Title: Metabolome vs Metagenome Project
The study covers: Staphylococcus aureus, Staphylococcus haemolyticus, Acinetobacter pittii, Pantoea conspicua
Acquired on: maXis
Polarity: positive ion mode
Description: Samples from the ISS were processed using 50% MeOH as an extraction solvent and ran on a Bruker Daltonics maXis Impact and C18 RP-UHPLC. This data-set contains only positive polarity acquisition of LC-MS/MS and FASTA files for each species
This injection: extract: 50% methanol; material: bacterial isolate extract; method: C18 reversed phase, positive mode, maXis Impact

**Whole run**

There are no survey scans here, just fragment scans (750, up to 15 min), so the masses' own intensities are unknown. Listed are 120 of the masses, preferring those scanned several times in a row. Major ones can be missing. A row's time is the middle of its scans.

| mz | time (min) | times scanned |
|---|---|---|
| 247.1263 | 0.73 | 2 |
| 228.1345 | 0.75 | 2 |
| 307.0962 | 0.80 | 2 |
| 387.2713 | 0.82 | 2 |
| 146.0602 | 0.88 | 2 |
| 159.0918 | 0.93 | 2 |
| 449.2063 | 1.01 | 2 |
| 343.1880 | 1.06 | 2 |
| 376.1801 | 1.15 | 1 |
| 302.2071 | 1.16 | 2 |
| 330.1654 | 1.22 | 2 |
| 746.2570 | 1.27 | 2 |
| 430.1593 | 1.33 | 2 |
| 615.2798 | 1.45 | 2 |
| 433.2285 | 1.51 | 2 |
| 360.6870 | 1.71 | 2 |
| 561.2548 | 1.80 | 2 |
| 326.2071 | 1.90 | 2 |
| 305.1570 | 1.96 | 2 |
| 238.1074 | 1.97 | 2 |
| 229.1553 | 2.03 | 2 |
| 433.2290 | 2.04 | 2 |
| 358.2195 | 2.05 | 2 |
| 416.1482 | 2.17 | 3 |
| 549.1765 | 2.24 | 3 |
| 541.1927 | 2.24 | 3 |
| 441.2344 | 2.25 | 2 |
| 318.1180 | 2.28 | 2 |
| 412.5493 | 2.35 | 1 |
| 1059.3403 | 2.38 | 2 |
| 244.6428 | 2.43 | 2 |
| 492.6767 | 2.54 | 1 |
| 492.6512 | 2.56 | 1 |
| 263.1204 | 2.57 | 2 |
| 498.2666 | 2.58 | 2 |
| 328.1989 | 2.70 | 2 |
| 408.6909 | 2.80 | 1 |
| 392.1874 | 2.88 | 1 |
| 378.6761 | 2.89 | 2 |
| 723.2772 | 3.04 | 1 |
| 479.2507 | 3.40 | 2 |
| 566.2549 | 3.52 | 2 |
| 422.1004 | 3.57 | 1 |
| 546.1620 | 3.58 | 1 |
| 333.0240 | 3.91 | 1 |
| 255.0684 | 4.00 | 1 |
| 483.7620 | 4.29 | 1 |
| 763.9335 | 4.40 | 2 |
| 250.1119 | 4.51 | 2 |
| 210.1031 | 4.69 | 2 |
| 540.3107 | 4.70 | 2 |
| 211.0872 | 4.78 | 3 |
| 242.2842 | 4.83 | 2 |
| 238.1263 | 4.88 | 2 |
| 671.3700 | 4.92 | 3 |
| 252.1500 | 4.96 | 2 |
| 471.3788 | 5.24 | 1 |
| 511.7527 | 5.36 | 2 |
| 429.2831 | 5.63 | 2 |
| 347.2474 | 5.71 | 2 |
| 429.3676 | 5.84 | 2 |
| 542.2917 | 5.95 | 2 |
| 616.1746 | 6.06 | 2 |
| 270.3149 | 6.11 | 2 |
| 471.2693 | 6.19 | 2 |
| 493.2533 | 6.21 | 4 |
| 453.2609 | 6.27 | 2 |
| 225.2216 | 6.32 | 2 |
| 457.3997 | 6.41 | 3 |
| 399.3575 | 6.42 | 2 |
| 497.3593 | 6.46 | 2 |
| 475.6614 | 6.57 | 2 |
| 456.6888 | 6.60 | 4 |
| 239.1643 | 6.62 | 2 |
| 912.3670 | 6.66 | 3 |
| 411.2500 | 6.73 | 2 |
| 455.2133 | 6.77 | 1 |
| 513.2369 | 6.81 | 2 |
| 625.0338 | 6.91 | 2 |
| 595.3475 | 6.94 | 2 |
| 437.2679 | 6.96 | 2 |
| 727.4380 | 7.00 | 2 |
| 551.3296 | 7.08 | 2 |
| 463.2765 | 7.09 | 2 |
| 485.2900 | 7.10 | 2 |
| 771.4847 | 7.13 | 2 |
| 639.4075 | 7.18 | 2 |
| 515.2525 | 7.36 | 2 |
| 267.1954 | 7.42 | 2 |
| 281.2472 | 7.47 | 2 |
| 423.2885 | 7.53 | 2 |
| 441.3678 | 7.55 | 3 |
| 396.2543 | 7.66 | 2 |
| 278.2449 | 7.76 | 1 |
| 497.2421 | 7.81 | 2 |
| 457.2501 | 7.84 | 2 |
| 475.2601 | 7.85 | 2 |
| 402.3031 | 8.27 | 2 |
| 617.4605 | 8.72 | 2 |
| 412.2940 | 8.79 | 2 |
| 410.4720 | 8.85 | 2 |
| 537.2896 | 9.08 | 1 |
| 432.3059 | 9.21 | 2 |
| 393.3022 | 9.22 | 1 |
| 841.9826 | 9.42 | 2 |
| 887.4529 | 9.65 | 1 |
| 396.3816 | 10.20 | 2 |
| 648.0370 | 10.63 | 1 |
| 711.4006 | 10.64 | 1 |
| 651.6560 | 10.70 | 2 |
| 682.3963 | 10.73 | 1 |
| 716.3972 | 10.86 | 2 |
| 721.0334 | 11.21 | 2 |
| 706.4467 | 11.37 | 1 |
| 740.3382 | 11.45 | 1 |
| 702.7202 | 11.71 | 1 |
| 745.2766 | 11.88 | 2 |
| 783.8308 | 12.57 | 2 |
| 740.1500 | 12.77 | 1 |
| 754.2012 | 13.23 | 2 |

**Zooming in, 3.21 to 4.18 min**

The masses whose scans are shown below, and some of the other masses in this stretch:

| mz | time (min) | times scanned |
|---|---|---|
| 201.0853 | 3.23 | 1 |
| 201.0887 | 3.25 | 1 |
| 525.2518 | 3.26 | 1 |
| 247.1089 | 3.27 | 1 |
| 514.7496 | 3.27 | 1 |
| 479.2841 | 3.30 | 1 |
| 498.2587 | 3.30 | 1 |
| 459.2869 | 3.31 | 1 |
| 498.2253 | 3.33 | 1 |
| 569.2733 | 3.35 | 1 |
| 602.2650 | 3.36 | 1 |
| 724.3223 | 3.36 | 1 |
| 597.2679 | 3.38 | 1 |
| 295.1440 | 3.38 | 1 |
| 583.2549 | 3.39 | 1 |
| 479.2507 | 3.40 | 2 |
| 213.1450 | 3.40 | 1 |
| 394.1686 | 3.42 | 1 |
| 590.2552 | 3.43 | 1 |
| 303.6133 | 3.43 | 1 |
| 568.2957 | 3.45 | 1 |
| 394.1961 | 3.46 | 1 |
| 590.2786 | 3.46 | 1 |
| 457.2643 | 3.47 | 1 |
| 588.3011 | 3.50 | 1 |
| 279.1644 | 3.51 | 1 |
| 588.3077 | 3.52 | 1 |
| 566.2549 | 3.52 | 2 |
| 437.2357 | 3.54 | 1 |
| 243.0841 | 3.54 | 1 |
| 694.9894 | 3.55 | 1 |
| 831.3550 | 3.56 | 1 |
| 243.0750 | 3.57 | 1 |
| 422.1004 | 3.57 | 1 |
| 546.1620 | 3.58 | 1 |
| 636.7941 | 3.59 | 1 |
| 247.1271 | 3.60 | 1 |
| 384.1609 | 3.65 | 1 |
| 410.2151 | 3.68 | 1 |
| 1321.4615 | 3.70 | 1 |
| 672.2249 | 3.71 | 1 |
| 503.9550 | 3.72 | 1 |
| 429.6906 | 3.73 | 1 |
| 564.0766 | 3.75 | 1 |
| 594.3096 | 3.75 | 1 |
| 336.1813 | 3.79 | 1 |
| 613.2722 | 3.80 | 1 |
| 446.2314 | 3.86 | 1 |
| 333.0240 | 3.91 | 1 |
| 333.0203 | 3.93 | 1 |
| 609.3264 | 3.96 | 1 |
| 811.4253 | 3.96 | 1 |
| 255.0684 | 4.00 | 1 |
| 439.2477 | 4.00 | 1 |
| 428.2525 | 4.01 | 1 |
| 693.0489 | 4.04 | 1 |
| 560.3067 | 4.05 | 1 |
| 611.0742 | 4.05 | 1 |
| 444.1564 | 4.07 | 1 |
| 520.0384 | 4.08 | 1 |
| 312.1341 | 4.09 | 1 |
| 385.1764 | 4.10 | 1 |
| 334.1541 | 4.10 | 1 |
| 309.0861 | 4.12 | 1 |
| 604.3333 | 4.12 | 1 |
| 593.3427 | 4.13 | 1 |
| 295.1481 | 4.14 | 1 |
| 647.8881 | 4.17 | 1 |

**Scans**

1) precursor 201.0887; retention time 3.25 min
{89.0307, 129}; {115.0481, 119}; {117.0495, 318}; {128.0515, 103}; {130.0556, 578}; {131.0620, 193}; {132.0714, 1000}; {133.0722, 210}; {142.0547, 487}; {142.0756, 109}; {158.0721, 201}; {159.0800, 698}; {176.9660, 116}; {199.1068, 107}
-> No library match. Formula: undetermined.

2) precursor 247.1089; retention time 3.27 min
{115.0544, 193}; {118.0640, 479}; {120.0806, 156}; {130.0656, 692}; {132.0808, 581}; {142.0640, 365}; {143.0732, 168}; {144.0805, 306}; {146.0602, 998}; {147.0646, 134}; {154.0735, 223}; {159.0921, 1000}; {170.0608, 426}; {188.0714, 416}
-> Formula C13H14N2O3, ion [M+H]+. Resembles N-Acetyltryptophan (CC(=O)NC(Cc1c[nH]c2ccccc12)C(=O)O) but not peak for peak; possibly an isomer. Compound class: Carboxylic acids and derivatives.
Annotated peaks: 115.0544 = C9H7+ | 130.0656 = C9H8N+ | 132.0808 = C9H10N+ | 142.0640 = C10H8N+ | 143.0732 = C10H9N+• | 144.0805 = C10H10N+ | 146.0602 = C9H8NO+ | 159.0921 = C10H11N2+ loss of C3H4O3 | 170.0608 = C11H8NO+ loss of C2H7NO2 | 188.0714 = C11H10NO2+ loss of C2H5NO

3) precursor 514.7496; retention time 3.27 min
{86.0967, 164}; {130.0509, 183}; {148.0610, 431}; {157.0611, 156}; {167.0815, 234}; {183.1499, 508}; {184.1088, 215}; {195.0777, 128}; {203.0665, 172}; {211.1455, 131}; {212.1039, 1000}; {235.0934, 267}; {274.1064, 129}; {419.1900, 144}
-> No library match. Formula: undetermined. By mass alone: 86.0967 C5H12N+. Possible markers: 86.0967 (leucine or isoleucine immonium).

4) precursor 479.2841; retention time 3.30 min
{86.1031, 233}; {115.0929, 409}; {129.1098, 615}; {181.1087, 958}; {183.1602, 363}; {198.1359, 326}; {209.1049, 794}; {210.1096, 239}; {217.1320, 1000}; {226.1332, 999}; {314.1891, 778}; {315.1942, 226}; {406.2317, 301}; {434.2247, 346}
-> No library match. Formula: undetermined. Mass differences fit C2H7N to 434.2247.

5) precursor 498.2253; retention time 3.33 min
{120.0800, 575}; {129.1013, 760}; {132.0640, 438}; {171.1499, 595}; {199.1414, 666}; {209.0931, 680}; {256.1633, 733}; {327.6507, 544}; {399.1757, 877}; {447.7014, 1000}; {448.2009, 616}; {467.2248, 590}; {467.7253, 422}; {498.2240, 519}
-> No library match. Formula: undetermined. By mass alone: 171.1499 C9H19N2O+, 120.0800 C8H10N+. Possible markers: 120.0800 (phenylalanine immonium).

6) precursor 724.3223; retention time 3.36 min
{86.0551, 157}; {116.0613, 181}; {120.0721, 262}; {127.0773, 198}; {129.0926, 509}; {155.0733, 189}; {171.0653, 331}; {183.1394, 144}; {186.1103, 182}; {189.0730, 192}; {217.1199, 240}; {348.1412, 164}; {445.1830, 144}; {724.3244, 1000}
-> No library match. Formula: undetermined.

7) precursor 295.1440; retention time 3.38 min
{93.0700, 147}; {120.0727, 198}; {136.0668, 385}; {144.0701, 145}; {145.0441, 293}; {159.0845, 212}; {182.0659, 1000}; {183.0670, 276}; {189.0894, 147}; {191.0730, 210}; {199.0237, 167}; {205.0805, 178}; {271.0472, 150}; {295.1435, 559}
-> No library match. Formula: undetermined. By mass alone: 93.0700 C7H9+.

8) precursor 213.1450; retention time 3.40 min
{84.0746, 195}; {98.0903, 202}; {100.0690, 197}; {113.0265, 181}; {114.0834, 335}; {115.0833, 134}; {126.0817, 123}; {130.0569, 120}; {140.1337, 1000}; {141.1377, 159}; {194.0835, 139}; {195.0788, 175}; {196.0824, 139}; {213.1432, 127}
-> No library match. Formula: undetermined.

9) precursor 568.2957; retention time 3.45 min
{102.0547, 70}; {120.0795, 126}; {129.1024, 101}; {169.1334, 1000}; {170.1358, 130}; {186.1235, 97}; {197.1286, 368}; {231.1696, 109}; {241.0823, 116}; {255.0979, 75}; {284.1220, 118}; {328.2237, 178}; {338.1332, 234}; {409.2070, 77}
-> Ion C26H42N5O9+, likely [M+H]+ of C26H41N5O9; structure open. Likely class: Polypeptides.
Annotated peaks: 102.0547 = C4H8NO2+ | 129.1024 = C6H13N2O+ | 169.1334 = C9H17N2O+ | 186.1235 = C8H16N3O2+ | 197.1286 = C10H17N2O2+ | 231.1696 = C11H23N2O3+ | 241.0823 = C10H13N2O5+ | 255.0979 = C11H15N2O5+ | 284.1220 = C12H18N3O5+ | 328.2237 = C16H30N3O4+ | 338.1332 = C15H20N3O6+ | 409.2070 = C19H29N4O6+

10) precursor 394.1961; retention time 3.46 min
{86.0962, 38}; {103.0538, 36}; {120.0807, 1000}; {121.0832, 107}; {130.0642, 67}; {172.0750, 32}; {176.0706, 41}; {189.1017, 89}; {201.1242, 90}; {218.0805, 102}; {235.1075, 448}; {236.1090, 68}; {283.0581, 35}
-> Tentatively Leu-Phe-Asp, CC(C)CC(N)C(=O)NC(Cc1ccccc1)C(=O)NC(CC(=O)O)C(=O)O or a related isomer (C19H27N3O6, [M+H]+).
Annotated peaks: 120.0807 = C8H10N+ | 130.0642 = C9H8N+ | 176.0706 = C10H10NO2+ | 189.1017 = C11H13N2O+ | 201.1242 = C9H17N2O3+ | 218.0805 = C12H12NO3+ | 235.1075 = C12H15N2O3+

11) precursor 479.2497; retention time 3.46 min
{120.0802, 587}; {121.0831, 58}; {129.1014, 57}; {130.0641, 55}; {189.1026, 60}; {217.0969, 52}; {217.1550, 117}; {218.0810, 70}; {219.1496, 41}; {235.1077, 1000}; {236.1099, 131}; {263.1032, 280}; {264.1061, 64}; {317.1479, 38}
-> Tentatively Asp-Phe-Val-Val, CC(C)C(NC(=O)C(NC(=O)C(Cc1ccccc1)NC(=O)C(N)CC(=O)O)C(C)C)C(=O)O or a related isomer (C23H34N4O7, [M+H]+). Likely class: Polypeptides.
Annotated peaks: 120.0802 = C8H10N+ | 129.1014 = C6H13N2O+ | 130.0641 = C9H8N+ | 189.1026 = C11H13N2O+ | 217.0969 = C12H13N2O2+ | 217.1550 = C10H21N2O3+ | 218.0810 = C12H12NO3+ | 219.1496 = C13H19N2O+ | 235.1077 = C12H15N2O3+ | 263.1032 = C13H15N2O4+

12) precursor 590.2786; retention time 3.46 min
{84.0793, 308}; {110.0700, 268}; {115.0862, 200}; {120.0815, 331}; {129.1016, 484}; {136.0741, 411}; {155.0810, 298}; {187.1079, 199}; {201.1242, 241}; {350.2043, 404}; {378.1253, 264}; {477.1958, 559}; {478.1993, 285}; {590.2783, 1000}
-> Elutes with scan 9, and the two masses fit one molecule, C26H41N5O9, as [M+H]+ there and [M+Na]+ here. The ion is then C26H41N5NaO9+.
Annotated peaks: 115.0862 = C5H11N2O+ | 120.0815 = C8H10N+ | 129.1016 = C6H13N2O+ | 155.0810 = C7H11N2O2+ | 590.2783 = precursor

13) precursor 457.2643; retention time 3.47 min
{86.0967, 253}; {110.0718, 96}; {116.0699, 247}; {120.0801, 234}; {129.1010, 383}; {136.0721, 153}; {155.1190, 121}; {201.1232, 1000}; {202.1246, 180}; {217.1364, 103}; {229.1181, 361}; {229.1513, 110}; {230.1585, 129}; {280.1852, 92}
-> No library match. Formula: undetermined. By mass alone: 120.0801 C8H10N+, 116.0699 C5H10NO2+, 86.0967 C5H12N+. Possible markers: 120.0801 (phenylalanine immonium), 86.0967 (leucine or isoleucine immonium).

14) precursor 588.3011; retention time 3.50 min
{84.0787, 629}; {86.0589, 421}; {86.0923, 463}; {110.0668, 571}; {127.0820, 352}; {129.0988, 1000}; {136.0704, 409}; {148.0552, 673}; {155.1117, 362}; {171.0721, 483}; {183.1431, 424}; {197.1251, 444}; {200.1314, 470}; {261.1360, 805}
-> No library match. Formula: undetermined. By mass alone: 86.0589 C4H8NO+.

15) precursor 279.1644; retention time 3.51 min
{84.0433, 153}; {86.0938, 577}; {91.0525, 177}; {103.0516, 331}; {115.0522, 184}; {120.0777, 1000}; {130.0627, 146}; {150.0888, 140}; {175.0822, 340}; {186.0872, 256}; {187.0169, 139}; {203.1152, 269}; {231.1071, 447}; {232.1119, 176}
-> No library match. Formula: undetermined.

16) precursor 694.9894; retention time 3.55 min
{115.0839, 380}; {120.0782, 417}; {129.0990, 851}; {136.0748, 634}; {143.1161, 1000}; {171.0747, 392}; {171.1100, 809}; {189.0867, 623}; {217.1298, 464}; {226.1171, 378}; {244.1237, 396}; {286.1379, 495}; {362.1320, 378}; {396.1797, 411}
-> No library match. Formula: undetermined.

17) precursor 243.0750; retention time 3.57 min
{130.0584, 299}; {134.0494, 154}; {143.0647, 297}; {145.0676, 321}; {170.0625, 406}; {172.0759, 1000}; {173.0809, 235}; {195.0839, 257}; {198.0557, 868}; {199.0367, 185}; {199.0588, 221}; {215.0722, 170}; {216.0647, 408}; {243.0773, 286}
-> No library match. Formula candidates: C13H11N2O3+, score 0.10. Mass differences fit HCN to 216.0647.

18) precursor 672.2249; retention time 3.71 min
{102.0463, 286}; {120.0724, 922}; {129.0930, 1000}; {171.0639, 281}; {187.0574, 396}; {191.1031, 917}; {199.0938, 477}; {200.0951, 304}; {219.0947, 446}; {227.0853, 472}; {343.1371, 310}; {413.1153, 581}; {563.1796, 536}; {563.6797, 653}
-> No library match. Formula: undetermined.

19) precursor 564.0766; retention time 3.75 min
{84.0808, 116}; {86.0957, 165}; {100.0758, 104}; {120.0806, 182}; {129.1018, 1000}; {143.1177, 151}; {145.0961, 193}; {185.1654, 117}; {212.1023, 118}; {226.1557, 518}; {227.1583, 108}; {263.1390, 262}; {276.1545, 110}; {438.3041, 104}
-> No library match. Formula: undetermined. By mass alone: 145.0961 C6H13N2O2+, 120.0806 C8H10N+, 100.0758 C5H10NO+, 86.0957 C5H12N+, 84.0808 C5H10N+. Possible markers: 120.0806 (phenylalanine immonium), 86.0957 (leucine or isoleucine immonium).

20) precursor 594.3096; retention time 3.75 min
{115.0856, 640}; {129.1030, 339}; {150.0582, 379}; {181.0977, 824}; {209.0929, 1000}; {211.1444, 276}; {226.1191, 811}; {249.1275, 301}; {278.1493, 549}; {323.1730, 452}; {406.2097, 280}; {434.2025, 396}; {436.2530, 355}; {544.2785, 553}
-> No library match. Formula: undetermined. By mass alone: 129.1030 C6H13N2O+, 115.0856 C5H11N2O+.

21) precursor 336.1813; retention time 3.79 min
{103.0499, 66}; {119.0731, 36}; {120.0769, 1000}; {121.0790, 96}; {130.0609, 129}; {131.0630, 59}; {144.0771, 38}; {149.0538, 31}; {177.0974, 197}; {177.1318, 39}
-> Best ion formula, uncertain: C18H26NO5+.

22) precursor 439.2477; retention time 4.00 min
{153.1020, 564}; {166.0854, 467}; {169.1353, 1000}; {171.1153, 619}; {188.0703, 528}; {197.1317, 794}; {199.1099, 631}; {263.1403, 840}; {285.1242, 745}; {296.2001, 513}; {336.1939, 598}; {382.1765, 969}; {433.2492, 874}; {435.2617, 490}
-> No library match. Formula: undetermined.

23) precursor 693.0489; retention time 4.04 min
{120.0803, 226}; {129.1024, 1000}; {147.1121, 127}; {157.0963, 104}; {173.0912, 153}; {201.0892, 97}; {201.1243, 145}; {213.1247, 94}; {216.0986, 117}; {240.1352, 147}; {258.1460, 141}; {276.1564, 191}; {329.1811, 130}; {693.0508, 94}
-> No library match. Formula: undetermined. By mass alone: 173.0912 C7H13N2O3+, 147.1121 C6H15N2O2+, 129.1024 C6H13N2O+, 120.0803 C8H10N+. Possible markers: 120.0803 (phenylalanine immonium).

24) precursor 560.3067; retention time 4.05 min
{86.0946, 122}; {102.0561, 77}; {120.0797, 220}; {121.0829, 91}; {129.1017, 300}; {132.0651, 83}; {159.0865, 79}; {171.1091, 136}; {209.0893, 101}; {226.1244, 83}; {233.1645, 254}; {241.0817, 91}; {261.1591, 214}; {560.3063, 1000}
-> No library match. Formula: undetermined. By mass alone: 132.0651 C5H10NO3+.

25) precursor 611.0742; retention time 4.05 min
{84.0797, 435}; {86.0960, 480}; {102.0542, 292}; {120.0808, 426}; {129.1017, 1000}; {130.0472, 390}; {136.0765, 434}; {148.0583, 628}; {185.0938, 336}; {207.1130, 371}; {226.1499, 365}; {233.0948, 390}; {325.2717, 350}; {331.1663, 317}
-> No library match. Formula: undetermined. By mass alone: 136.0765 C8H10NO+, 120.0808 C8H10N+, 102.0542 C4H8NO2+, 86.0960 C5H12N+, 84.0797 C5H10N+. Possible markers: 136.0765 (tyrosine immonium), 120.0808 (phenylalanine immonium), 86.0960 (leucine or isoleucine immonium).

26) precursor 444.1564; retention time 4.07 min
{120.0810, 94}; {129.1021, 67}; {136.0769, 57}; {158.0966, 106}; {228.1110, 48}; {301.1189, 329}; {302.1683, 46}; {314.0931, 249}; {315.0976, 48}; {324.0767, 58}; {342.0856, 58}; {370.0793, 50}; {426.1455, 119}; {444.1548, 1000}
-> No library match. Formula: undetermined. Mass differences fit H2O to 426.1455. By mass alone: 158.0966 C11H12N+, 120.0810 C8H10N+. Possible markers: 120.0810 (phenylalanine immonium).

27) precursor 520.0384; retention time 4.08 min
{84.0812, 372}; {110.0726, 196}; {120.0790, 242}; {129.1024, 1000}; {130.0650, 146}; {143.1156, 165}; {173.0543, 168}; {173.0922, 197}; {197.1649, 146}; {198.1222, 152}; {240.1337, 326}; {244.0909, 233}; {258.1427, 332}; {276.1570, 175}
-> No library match. Formula: undetermined. By mass alone: 130.0650 C9H8N+, 129.1024 C6H13N2O+, 84.0812 C5H10N+. Possible markers: 84.0812 (lysine or pipecolate immonium).

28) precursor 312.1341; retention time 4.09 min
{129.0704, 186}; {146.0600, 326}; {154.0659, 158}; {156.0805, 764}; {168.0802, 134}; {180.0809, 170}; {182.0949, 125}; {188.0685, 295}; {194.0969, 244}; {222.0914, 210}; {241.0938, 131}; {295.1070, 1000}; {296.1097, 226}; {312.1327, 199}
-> Ion formula C17H18N3O3+; adduct and structure open.
Annotated peaks: 129.0704 = C10H9+ | 146.0600 = C9H8NO+ | 154.0659 = C11H8N+ | 156.0805 = C11H10N+ | 168.0802 = C12H10N+ | 180.0809 = C13H10N+ | 194.0969 = C14H12N+ | 222.0914 = C15H12NO+ loss of C2H6N2O2 | 295.1070 = C17H15N2O3+ loss of NH3 | 312.1327 = precursor

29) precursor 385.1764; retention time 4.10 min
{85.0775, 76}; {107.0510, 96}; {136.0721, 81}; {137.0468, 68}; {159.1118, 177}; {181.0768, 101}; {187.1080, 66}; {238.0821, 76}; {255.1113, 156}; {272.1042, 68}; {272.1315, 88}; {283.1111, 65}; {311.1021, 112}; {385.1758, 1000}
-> Best ion formula, uncertain: C21H25N2O5+.
Annotated peaks: 137.0468 = C7H7NO2+• | 159.1118 = C7H15N2O2+ | 181.0768 = C12H9N2+ | 187.1080 = C8H15N2O3+ | 238.0821 = C12H14O5+• | 255.1113 = C15H15N2O2+ | 272.1042 = C16H16O4+• | 272.1315 = C19H16N2+• | 311.1021 = C17H15N2O4+ loss of C4H10O | 385.1758 = precursor

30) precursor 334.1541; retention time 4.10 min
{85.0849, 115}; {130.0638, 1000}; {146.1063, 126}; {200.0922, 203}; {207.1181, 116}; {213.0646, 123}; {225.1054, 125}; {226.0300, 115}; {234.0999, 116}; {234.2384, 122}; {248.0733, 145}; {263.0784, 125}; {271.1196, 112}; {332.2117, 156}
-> Best ion formula, uncertain: C20H20N3O2+. A better scan would help confirm this. Much of the strong signal is not assigned to this ion.

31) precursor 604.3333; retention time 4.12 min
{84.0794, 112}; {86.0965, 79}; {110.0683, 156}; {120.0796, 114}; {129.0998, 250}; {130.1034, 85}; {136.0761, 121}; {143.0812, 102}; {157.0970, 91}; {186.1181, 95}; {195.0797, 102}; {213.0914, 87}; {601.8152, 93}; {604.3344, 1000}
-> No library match. Formula: undetermined. By mass alone: 143.0812 C6H11N2O2+, 136.0761 C8H10NO+, 86.0965 C5H12N+. Possible markers: 136.0761 (tyrosine immonium), 86.0965 (leucine or isoleucine immonium).

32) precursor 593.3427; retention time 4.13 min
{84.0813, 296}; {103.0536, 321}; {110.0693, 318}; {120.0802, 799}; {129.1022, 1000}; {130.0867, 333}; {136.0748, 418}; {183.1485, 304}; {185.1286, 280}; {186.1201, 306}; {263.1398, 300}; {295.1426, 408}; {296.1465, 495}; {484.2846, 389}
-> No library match. Formula: undetermined. By mass alone: 130.0867 C6H12NO2+, 120.0802 C8H10N+, 103.0536 C8H7+, 84.0813 C5H10N+. Possible markers: 120.0802 (phenylalanine immonium), 84.0813 (lysine or pipecolate immonium).

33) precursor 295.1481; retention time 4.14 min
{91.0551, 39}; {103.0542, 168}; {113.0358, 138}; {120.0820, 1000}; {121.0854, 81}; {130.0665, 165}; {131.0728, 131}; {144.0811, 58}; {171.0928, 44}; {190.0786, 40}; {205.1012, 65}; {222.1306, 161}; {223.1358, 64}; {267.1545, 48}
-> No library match. Formula: undetermined. By mass alone: 144.0811 C10H10N+, 103.0542 C8H7+.

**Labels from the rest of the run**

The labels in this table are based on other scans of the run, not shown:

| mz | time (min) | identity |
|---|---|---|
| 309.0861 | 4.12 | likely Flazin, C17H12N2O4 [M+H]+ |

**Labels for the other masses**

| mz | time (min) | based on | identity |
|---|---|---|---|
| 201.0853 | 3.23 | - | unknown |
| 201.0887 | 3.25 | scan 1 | unknown |
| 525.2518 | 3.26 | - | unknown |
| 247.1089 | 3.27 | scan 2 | tentatively N-Acetyltryptophan or an isomer, C13H14N2O3 [M+H]+ |
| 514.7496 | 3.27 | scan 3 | unknown |
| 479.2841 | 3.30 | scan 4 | unknown |
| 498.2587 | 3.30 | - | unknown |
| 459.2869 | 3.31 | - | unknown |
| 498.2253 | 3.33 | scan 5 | unknown |
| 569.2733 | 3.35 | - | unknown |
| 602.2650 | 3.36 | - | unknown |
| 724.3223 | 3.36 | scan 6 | unknown |
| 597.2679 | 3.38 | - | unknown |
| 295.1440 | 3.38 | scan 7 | unknown |
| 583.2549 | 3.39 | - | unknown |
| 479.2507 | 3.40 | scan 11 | tentatively Asp-Phe-Val-Val or an isomer, C23H34N4O7 [M+H]+ |
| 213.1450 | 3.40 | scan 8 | unknown |
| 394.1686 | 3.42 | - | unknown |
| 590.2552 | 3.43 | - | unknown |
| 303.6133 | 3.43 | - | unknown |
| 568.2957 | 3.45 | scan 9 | probably C26H41N5O9 [M+H]+ |
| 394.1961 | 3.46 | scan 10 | tentatively Leu-Phe-Asp or an isomer, C19H27N3O6 [M+H]+ |
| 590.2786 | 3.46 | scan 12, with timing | probably [M+Na]+ of the molecule that gives 568.2957 (C26H41N5O9) |
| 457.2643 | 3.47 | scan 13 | unknown |
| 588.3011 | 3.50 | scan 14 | unknown |
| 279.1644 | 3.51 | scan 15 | unknown |
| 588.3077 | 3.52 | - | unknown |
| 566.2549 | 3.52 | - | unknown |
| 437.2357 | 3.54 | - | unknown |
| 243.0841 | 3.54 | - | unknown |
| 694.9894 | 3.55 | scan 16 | unknown |
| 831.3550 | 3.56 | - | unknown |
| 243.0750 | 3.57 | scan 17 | unknown |
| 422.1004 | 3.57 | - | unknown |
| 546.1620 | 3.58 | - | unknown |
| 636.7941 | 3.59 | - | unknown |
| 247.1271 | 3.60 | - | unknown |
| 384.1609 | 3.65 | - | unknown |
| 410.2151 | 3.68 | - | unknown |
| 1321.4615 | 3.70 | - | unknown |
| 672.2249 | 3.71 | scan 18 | unknown |
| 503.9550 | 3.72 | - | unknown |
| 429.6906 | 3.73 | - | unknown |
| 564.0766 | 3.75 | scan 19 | unknown |
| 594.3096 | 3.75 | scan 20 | unknown |
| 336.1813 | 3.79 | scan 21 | tentatively C18H26NO5+ |
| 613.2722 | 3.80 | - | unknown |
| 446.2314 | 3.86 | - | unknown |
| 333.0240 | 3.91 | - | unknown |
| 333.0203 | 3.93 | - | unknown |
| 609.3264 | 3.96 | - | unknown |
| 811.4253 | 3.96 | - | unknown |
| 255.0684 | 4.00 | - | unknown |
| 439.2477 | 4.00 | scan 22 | unknown |
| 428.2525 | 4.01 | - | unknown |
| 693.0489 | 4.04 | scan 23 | unknown |
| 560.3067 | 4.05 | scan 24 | unknown |
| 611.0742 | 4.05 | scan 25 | unknown |
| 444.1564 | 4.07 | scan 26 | unknown |
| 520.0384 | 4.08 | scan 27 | unknown |
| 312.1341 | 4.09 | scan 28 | C17H18N3O3+ |
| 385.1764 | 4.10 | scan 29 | tentatively C21H25N2O5+ |
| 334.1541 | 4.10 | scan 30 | tentatively C20H20N3O2+ (the spectrum may be mixed) |
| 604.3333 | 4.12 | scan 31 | unknown |
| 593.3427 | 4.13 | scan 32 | unknown |
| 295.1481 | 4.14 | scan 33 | unknown |
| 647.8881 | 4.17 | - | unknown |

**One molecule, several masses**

- At 3.45 min, 2 masses probably come from one molecule, C26H41N5O9: 568.2957 [M+H]+ and 590.2786 [M+Na]+.